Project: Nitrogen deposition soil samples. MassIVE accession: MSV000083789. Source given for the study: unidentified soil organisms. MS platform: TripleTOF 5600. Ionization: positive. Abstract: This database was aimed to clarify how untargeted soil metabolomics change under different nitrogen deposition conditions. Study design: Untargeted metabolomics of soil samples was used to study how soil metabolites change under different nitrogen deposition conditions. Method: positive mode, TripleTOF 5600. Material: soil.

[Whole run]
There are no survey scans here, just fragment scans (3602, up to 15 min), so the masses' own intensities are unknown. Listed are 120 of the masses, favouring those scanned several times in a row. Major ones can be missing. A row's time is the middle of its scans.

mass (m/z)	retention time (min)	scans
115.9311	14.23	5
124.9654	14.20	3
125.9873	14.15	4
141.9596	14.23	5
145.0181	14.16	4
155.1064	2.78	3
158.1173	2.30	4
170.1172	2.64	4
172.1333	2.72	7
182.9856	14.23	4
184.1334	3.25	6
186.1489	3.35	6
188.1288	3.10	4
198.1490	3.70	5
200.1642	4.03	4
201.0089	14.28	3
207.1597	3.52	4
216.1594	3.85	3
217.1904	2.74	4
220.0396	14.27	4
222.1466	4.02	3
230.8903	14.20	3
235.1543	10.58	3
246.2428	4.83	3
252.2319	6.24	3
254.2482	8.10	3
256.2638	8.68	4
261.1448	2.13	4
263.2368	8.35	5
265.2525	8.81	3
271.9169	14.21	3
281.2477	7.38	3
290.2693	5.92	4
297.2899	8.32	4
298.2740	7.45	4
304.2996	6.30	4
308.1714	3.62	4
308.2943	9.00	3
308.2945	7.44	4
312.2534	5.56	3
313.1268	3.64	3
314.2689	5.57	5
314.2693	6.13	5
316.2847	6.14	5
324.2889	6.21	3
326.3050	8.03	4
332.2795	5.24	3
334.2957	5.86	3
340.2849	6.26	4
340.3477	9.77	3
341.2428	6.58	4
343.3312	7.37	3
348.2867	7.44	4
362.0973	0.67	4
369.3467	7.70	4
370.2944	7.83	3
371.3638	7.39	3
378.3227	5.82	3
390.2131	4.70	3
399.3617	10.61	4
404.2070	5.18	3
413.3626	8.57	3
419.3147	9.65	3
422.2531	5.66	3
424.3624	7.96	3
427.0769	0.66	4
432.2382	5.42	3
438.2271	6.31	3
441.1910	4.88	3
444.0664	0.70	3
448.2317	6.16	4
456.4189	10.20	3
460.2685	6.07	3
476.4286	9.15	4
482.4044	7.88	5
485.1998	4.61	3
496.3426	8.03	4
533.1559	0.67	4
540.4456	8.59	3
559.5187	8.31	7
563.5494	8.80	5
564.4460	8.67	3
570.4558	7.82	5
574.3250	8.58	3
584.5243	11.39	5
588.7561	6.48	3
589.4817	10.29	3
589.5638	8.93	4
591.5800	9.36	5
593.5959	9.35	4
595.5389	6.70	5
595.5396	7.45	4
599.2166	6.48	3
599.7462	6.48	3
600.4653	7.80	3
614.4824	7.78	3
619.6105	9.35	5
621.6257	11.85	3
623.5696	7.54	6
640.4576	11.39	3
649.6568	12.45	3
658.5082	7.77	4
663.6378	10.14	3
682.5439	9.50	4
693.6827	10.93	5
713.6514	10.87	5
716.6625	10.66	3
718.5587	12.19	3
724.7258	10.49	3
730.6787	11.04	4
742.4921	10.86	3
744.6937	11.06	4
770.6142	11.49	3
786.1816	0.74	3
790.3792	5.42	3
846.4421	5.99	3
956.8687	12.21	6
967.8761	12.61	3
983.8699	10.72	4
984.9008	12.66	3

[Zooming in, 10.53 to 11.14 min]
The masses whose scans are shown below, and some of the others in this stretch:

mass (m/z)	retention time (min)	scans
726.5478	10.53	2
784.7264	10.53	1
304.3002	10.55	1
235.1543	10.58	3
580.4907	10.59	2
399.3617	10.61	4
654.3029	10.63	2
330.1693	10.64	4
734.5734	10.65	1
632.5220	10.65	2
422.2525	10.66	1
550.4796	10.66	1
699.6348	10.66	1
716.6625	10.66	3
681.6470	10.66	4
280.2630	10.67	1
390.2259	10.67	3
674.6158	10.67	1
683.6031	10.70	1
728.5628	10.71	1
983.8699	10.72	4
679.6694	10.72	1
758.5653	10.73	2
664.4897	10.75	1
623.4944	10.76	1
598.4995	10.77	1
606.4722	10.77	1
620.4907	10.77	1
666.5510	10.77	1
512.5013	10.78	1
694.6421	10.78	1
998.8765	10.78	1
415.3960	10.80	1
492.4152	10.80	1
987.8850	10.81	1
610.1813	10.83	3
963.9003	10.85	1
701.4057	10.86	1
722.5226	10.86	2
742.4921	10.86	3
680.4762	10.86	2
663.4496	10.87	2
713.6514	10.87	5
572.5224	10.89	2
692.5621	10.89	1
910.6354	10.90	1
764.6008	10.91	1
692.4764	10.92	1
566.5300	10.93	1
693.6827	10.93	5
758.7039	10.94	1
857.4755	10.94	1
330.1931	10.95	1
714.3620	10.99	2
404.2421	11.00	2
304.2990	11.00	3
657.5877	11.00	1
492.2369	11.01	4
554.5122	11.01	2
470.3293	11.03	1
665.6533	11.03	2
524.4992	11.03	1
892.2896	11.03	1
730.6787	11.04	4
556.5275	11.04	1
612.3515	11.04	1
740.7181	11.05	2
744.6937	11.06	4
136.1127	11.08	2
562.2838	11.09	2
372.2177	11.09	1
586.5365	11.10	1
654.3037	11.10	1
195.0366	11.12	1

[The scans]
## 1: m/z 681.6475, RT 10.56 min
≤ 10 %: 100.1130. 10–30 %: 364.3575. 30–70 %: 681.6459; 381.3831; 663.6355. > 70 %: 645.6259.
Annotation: The ion is C42H85N2O4+. Likely class: Fatty Acyls.
Assigned peaks:
- 681.6459 precursor
- 663.6355 C42H83N2O3+
- 645.6259 C42H81N2O2+
- 381.3831 C24H49N2O+
- 364.3575 C24H46NO+
- 100.1130 C6H14N+

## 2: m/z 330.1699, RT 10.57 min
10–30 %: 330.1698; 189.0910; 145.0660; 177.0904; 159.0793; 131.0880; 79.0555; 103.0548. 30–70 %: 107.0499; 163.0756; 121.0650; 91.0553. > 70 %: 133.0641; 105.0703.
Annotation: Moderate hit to 2,2`-{Methylenebis[(4,1-phenylene)oxymethylene]}bis(oxirane), c1cc(OCC2CO2)ccc1Cc1ccc(OCC2CO2)cc1; C19H20O4 as [M+NH4]+. The formula is firmer than the structure.
Assigned peaks:
- 330.1698 precursor
- 189.0910 C12H13O2+
- 163.0756 C10H11O2+
- 159.0793 C11H11O+
- 145.0660 C10H9O+
- 133.0641 C9H9O+
- 121.0650 C8H9O+
- 107.0499 C7H7O+
- 103.0548 C8H7+
- 91.0553 C7H7+
- 79.0555 C6H7+

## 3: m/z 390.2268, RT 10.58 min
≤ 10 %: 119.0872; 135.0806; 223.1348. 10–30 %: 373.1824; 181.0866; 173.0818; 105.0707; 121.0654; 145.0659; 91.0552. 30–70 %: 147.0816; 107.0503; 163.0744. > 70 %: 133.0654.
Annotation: The ion is C22H32NO5+.
Assigned peaks:
- 223.1348 C13H19O3+
- 181.0866 C10H13O3+
- 173.0818 C8H13O4+
- 163.0744 C10H11O2+
- 147.0816 C10H11O+
- 145.0659 C10H9O+
- 135.0806 C9H11O+
- 133.0654 C9H9O+
- 121.0654 C8H9O+
- 119.0872 C9H11+
- 107.0503 C7H7O+
- 105.0707 C8H9+
- 91.0552 C7H7+

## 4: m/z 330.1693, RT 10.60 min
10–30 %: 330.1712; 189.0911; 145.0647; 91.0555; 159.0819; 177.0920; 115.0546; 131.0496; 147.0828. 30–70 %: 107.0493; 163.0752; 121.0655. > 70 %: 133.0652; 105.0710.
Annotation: Formula C19H20O4, ion [M+NH4]+. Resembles 2,2`-{Methylenebis[(4,1-phenylene)oxymethylene]}bis(oxirane) (c1cc(OCC2CO2)ccc1Cc1ccc(OCC2CO2)cc1) but not peak for peak; possibly an isomer.
Assigned peaks:
- 330.1712 precursor
- 189.0911 C12H13O2+
- 163.0752 C10H11O2+
- 159.0819 C11H11O+
- 145.0647 C10H9O+
- 133.0652 C9H9O+
- 121.0655 C8H9O+
- 115.0546 C9H7+
- 107.0493 C7H7O+
- 91.0555 C7H7+

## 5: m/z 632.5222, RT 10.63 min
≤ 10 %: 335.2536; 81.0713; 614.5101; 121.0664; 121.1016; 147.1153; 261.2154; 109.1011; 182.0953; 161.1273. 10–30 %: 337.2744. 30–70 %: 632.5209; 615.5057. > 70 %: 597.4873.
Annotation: Ion C39H70NO5+, likely [M+NH4]+ of C39H66O5; structure open. Likely class: Glycerolipids.
Assigned peaks:
- 632.5209 precursor
- 614.5101 C39H68NO4+
- 597.4873 C39H65O4+
- 337.2744 C21H37O3+
- 182.0953 C13H12N+
- 121.1016 C9H13+
- 121.0664 C8H9O+
- 109.1011 C8H13+
- 81.0713 C6H9+

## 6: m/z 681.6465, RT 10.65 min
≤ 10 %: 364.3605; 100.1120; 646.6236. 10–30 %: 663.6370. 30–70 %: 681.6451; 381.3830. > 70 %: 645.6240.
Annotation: Ion C42H85N2O4+, likely [M+H]+ of C42H84N2O4; structure open. Likely class: Fatty Acyls.
Assigned peaks:
- 681.6451 precursor
- 663.6370 C42H83N2O3+
- 645.6240 C42H81N2O2+
- 381.3830 C24H49N2O+
- 364.3605 C24H46NO+
- 100.1120 C6H14N+

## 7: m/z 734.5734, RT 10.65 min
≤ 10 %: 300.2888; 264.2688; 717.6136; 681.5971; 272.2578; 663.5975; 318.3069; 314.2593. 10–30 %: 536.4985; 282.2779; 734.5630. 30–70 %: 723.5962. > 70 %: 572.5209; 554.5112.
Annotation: Best ion formula, uncertain: C40H80NO10+. Likely class: Sphingolipids.
Assigned peaks:
- 572.5209 C34H70NO5+
- 554.5112 C34H68NO4+
- 300.2888 C18H38NO2+
- 282.2779 C18H36NO+
- 264.2688 C18H34N+

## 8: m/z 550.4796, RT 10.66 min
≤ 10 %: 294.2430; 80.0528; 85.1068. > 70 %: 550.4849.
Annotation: Best ion formula, uncertain: C34H64NO4+. A better scan would help confirm this.

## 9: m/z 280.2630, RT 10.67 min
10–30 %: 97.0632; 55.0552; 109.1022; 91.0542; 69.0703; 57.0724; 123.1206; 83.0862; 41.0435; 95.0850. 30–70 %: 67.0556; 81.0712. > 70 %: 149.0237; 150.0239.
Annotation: Best ion formula, uncertain: C18H34NO+. Some main peaks are unassigned, so the spectrum may be mixed.

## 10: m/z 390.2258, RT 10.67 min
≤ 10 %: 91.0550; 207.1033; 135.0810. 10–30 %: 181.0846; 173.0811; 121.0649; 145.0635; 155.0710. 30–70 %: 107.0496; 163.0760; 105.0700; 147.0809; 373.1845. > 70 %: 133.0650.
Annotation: The ion is C22H32NO5+.
Assigned peaks:
- 207.1033 C12H15O3+
- 181.0846 C10H13O3+
- 173.0811 C8H13O4+
- 163.0760 C10H11O2+
- 155.0710 C8H11O3+
- 147.0809 C10H11O+
- 145.0635 C10H9O+
- 135.0810 C9H11O+
- 133.0650 C9H9O+
- 121.0649 C8H9O+
- 107.0496 C7H7O+
- 105.0700 C8H9+
- 91.0550 C7H7+

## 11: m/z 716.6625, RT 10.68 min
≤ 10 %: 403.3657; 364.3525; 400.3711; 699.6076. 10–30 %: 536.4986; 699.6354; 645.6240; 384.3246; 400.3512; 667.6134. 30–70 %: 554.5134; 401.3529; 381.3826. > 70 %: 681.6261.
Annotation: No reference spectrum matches. No formula scored well. Neutral losses: NH3 to 699.6354, H2O + NH3 to 681.6261.

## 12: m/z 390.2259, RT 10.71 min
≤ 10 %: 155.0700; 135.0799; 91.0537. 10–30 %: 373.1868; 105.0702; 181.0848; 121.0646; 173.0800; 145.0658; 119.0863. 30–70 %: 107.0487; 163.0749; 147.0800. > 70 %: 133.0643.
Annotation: The ion is C22H32NO5+.
Assigned peaks:
- 181.0848 C10H13O3+
- 173.0800 C8H13O4+
- 163.0749 C10H11O2+
- 155.0700 C8H11O3+
- 147.0800 C10H11O+
- 145.0658 C10H9O+
- 135.0799 C9H11O+
- 133.0643 C9H9O+
- 121.0646 C8H9O+
- 119.0863 C9H11+
- 107.0487 C7H7O+
- 105.0702 C8H9+
- 91.0537 C7H7+

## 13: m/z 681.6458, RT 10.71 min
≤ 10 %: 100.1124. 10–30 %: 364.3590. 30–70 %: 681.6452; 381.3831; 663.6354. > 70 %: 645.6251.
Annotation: Ion C42H85N2O4+, likely [M+H]+ of C42H84N2O4; structure open. Likely class: Fatty Acyls.
Assigned peaks:
- 681.6452 precursor
- 663.6354 C42H83N2O3+
- 645.6251 C42H81N2O2+
- 381.3831 C24H49N2O+
- 364.3590 C24H46NO+
- 100.1124 C6H14N+

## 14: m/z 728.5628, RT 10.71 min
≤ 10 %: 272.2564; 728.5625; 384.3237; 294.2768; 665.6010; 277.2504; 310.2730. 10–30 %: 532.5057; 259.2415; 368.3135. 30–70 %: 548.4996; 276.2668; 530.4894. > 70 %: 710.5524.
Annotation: Ion C41H78NO9+, likely [M+H]+ of C41H77NO9; structure open. Likely class: Sphingolipids.
Assigned peaks:
- 728.5625 precursor
- 710.5524 C41H76NO8+
- 548.4996 C35H66NO3+
- 532.5057 C35H66NO2+
- 368.3135 C22H42NO3+
- 294.2768 C19H36NO+
- 276.2668 C19H34N+
- 272.2564 C16H34NO2+
- 259.2415 C19H31+

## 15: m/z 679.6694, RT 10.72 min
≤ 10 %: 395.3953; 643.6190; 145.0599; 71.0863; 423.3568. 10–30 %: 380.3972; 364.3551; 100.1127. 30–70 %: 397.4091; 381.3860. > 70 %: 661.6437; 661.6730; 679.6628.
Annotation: Best ion formula, uncertain: C43H87N2O3+. A better scan would help confirm this.
Assigned peaks:
- 381.3860 C24H49N2O+
- 364.3551 C24H46NO+
- 145.0599 C5H9N2O3+
- 100.1127 C6H14N+

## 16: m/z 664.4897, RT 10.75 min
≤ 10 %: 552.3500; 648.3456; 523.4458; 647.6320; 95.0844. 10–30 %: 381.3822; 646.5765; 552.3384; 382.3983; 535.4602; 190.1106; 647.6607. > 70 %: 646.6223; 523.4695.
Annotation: [M+H]+ of PE 30:0, C35H70NO8P (rule-based lipid annotation).
Assigned peaks:
- 523.4695 C33H63O4+
- 523.4458 C29H64O5P+

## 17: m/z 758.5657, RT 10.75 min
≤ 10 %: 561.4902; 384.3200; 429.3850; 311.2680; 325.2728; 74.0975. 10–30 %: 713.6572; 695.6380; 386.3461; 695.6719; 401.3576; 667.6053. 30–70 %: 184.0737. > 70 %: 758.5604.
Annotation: [M+H]+ of PC 34:2, C42H80NO8P (rule-based lipid annotation).
Assigned peaks:
- 561.4902 C36H65O4+
- 325.2728 C20H37O3+
- 184.0737 C5H15NO4P+
- 74.0975 C4H12N+

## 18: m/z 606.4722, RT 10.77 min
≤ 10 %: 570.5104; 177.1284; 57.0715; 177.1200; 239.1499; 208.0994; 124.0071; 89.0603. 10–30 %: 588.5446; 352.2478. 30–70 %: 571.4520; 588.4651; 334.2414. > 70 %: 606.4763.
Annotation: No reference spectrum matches. No formula scored well. Neutral losses: H2O to 588.4651. Small ions: 57.0715 C4H9+.

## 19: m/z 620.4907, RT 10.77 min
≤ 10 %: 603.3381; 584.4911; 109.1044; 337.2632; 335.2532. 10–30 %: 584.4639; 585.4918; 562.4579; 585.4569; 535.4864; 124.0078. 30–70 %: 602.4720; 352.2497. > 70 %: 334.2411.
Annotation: Ion C34H70NO6S+, likely [M+H]+ of C34H69NO6S; structure open. Likely class: Fatty Acyls.
Assigned peaks:
- 585.4569 C34H65O5S+
- 584.4911 C34H66NO6+
- 352.2497 C17H38NO4S+
- 124.0078 C2H6NO3S+

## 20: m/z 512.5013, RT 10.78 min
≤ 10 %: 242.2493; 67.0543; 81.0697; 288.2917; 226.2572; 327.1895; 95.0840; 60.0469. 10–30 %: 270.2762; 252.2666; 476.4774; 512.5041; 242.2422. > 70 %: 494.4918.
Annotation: Ion C32H66NO3+, likely [M+H]+ of C32H65NO3; structure open. Likely class: Sphingolipids.
Assigned peaks:
- 512.5041 precursor
- 494.4918 C32H64NO2+
- 252.2666 C17H34N+
- 242.2493 C15H32NO+
- 67.0543 C5H7+

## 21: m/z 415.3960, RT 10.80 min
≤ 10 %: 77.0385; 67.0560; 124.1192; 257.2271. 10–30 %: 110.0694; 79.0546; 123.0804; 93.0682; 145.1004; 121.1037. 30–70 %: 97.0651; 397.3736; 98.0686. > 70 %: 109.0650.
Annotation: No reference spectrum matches. No formula scored well. Small ions: 79.0546 C6H7+.

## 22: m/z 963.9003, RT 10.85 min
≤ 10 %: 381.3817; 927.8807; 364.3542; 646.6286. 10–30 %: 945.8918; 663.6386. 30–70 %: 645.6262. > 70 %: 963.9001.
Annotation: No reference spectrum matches. No formula scored well. Neutral losses: H2O to 945.8918, 2 H2O to 927.8807.

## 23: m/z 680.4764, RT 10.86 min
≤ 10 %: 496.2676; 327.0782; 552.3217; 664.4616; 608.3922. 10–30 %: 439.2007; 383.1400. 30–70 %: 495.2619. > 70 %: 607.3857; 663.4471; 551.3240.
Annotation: Likely Tris(2,4-di-tert-butylphenyl)phosphate, CC(C)(C)c1ccc(OP(=O)(Oc2ccc(C(C)(C)C)cc2C(C)(C)C)Oc2ccc(C(C)(C)C)cc2C(C)(C)C)c(C(C)(C)C)c1 (C42H63O4P, [M+NH4]+). Likely class: Organic phosphoric acids and derivatives.
Assigned peaks:
- 607.3857 C38H56O4P+
- 551.3240 C34H48O4P+
- 495.2619 C30H40O4P+
- 439.2007 C26H32O4P+
- 383.1400 C22H24O4P+
Ranked candidates for C42H63O4P [M+NH4]+:
- 72% Tris(2,4-di-tert-butylphenyl)phosphate, CC(C)(C)c1ccc(OP(=O)(Oc2ccc(C(C)(C)C)cc2C(C)(C)C)Oc2ccc(C(C)(C)C)cc2C(C)(C)C)c(C(C)(C)C)c1
- 4% tris(3,5-ditert-butylphenyl) phosphate, CC(C)(C)c1cc(OP(=O)(Oc2cc(C(C)(C)C)cc(C(C)(C)C)c2)Oc2cc(C(C)(C)C)cc(C(C)(C)C)c2)cc(C(C)(C)C)c1
- 24% other

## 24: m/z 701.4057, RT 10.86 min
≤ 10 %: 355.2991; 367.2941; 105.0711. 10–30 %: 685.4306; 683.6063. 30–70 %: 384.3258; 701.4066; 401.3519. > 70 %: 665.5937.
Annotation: Comes out with scan 23, and the two masses fit one molecule, C42H63O4P, as [M+NH4]+ there and [M+K]+ here. The ion is then C42H63KO4P+.

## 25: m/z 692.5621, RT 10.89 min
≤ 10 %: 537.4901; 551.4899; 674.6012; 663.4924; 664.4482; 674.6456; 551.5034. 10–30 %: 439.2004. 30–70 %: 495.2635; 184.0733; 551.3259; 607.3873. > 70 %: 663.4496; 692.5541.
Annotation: ether phosphatidylcholine; PC O-30:0; C38H78NO7P; [M+H]+.
Assigned peaks:
- 692.5541 precursor
- 551.5034 C35H67O4+
- 537.4901 C34H65O4+
- 184.0733 C5H15NO4P+

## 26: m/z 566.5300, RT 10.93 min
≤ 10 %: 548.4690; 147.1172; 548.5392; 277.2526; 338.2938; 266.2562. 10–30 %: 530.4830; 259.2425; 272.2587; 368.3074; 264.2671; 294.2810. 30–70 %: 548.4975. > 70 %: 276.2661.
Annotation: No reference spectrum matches. Ranked ion formulas (unconfirmed): C39H68NO+, score 0.66. If right, neutral C39H67NO, [M+H]+. If C39H68NO+: assigned ions: 294.2810 C19H36NO+, 277.2526 C19H33O+, 276.2661 C19H34N+, 264.2671 C18H34N+, 259.2425 C19H31+, 147.1172 C11H15+.

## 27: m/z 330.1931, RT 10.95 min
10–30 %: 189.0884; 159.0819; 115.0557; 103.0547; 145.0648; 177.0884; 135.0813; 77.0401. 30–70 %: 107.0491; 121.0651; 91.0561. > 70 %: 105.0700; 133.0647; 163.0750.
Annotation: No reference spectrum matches. No formula scored well. Small ions: 105.0700 C8H9+, 103.0547 C8H7+.

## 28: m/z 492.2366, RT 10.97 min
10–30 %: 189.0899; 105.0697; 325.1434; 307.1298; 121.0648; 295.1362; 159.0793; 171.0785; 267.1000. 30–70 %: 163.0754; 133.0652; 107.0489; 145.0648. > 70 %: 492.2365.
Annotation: The ion is C29H34NO6+.
Assigned peaks:
- 492.2365 precursor
- 325.1434 C20H21O4+
- 267.1000 C17H15O3+
- 189.0899 C12H13O2+
- 163.0754 C10H11O2+
- 159.0793 C11H11O+
- 145.0648 C10H9O+
- 133.0652 C9H9O+
- 121.0648 C8H9O+
- 107.0489 C7H7O+
- 105.0697 C8H9+

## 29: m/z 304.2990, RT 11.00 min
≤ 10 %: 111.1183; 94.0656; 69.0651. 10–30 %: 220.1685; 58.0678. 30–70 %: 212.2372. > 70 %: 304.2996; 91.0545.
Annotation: Benzododecinium, CCCCCCCCCCCC[N+](C)(C)Cc1ccccc1 or a close isomer (C21H38N, [M]+). Likely class: Benzene and substituted derivatives.
Assigned peaks:
- 304.2996 precursor
- 212.2372 C14H30N+
- 111.1183 C8H15+
- 94.0656 C6H8N+
- 91.0545 C7H7+
Ranked candidates for C21H38N [M]+:
- 47% Benzododecinium, CCCCCCCCCCCC[N+](C)(C)Cc1ccccc1
- 53% other

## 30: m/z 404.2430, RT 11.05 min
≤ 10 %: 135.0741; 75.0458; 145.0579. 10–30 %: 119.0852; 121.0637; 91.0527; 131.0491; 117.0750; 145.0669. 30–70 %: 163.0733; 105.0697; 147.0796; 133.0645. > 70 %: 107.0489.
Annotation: The ion is C23H34NO5+.
Assigned peaks:
- 147.0796 C10H11O+
- 133.0645 C9H9O+
- 131.0491 C9H7O+
- 121.0637 C8H9O+
- 119.0852 C9H11+
- 107.0489 C7H7O+
- 105.0697 C8H9+
- 91.0527 C7H7+

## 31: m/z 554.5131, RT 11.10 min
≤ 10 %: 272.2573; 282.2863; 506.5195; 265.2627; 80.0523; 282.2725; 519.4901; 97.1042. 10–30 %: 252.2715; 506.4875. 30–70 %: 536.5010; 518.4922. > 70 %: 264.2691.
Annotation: Ion C34H68NO4+, likely [M+H]+ of C34H67NO4; structure open. Likely class: Organooxygen compounds.
Assigned peaks:
- 536.5010 C34H66NO3+
- 518.4922 C34H64NO2+
- 272.2573 C16H34NO2+
- 264.2691 C18H34N+

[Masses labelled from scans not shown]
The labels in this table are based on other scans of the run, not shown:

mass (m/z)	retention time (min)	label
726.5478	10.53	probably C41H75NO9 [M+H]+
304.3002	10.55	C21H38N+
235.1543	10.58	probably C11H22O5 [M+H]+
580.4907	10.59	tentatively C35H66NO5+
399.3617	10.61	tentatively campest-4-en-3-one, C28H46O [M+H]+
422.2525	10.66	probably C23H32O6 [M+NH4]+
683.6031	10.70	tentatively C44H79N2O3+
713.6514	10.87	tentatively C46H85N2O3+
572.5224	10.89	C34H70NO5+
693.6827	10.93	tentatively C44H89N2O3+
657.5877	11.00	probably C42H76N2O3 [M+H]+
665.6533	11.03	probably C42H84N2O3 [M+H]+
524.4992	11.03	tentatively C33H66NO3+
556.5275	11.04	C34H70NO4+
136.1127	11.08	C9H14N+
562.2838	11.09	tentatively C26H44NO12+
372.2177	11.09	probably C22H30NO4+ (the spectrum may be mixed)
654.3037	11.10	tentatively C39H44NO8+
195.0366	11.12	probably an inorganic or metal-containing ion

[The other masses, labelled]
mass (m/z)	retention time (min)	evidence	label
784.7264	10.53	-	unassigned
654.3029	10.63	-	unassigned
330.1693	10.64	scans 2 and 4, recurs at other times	tentatively 2,2`-{Methylenebis[(4,1-phenylene)oxymethylene]}bis(oxirane) or an isomer, C19H20O4 [M+NH4]+, usually a lab contaminant (perhaps background, or a peak's tail)
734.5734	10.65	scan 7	tentatively C40H80NO10+
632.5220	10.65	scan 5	probably C39H66O5 [M+NH4]+
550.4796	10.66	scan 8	tentatively C34H64NO4+
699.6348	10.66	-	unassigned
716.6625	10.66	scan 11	unassigned
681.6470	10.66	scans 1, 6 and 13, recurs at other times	probably C42H84N2O4 [M+H]+ (perhaps background, or a peak's tail)
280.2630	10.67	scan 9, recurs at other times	tentatively C18H34NO+ (the spectrum may be mixed) (perhaps background, or a peak's tail)
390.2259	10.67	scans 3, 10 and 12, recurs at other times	C22H32NO5+ (perhaps background, or a peak's tail)
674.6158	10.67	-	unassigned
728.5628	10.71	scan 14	probably C41H77NO9 [M+H]+
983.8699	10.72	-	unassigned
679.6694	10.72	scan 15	tentatively C43H87N2O3+
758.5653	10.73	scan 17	PC 34:2, C42H80NO8P [M+H]+
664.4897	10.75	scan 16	PE 30:0, C35H70NO8P [M+H]+
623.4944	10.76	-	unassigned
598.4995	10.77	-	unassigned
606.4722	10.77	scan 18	unassigned
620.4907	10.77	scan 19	probably C34H69NO6S [M+H]+
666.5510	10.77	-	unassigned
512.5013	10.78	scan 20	probably C32H65NO3 [M+H]+
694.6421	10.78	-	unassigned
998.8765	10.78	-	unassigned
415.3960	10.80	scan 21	unassigned
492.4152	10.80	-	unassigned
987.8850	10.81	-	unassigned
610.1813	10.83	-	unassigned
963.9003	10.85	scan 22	unassigned
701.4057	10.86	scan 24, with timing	probably [M+K]+ of the molecule that gives 680.4762 (likely Tris(2,4-di-tert-butylphenyl)phosphate), usually a lab contaminant
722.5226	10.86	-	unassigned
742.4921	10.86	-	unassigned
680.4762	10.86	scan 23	likely Tris(2,4-di-tert-butylphenyl)phosphate, C42H63O4P [M+NH4]+, usually a lab contaminant
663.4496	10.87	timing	probably [M+H]+ of the molecule that gives 680.4762 (likely Tris(2,4-di-tert-butylphenyl)phosphate), usually a lab contaminant
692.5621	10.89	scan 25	PC O-30:0, C38H78NO7P [M+H]+
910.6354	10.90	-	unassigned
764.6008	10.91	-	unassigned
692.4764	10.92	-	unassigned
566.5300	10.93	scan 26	unassigned
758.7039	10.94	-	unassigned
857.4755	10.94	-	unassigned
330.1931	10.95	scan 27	unassigned
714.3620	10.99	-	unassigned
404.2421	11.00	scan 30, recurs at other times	C23H34NO5+ (perhaps background, or a peak's tail)
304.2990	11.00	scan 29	Benzododecinium or an isomer, C21H38N [M]+, usually a lab contaminant
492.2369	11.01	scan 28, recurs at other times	C29H34NO6+ (perhaps background, or a peak's tail)
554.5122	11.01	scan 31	probably C34H67NO4 [M+H]+
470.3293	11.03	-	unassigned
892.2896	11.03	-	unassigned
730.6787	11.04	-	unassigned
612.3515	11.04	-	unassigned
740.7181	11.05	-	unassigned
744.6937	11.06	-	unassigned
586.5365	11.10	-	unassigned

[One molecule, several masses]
- At 10.86 min, 3 masses probably come from one molecule, likely Tris(2,4-di-tert-butylphenyl)phosphate (C42H63O4P), usually a lab contaminant: 680.4762 [M+NH4]+, 663.4496 [M+H]+ and 701.4057 [M+K]+.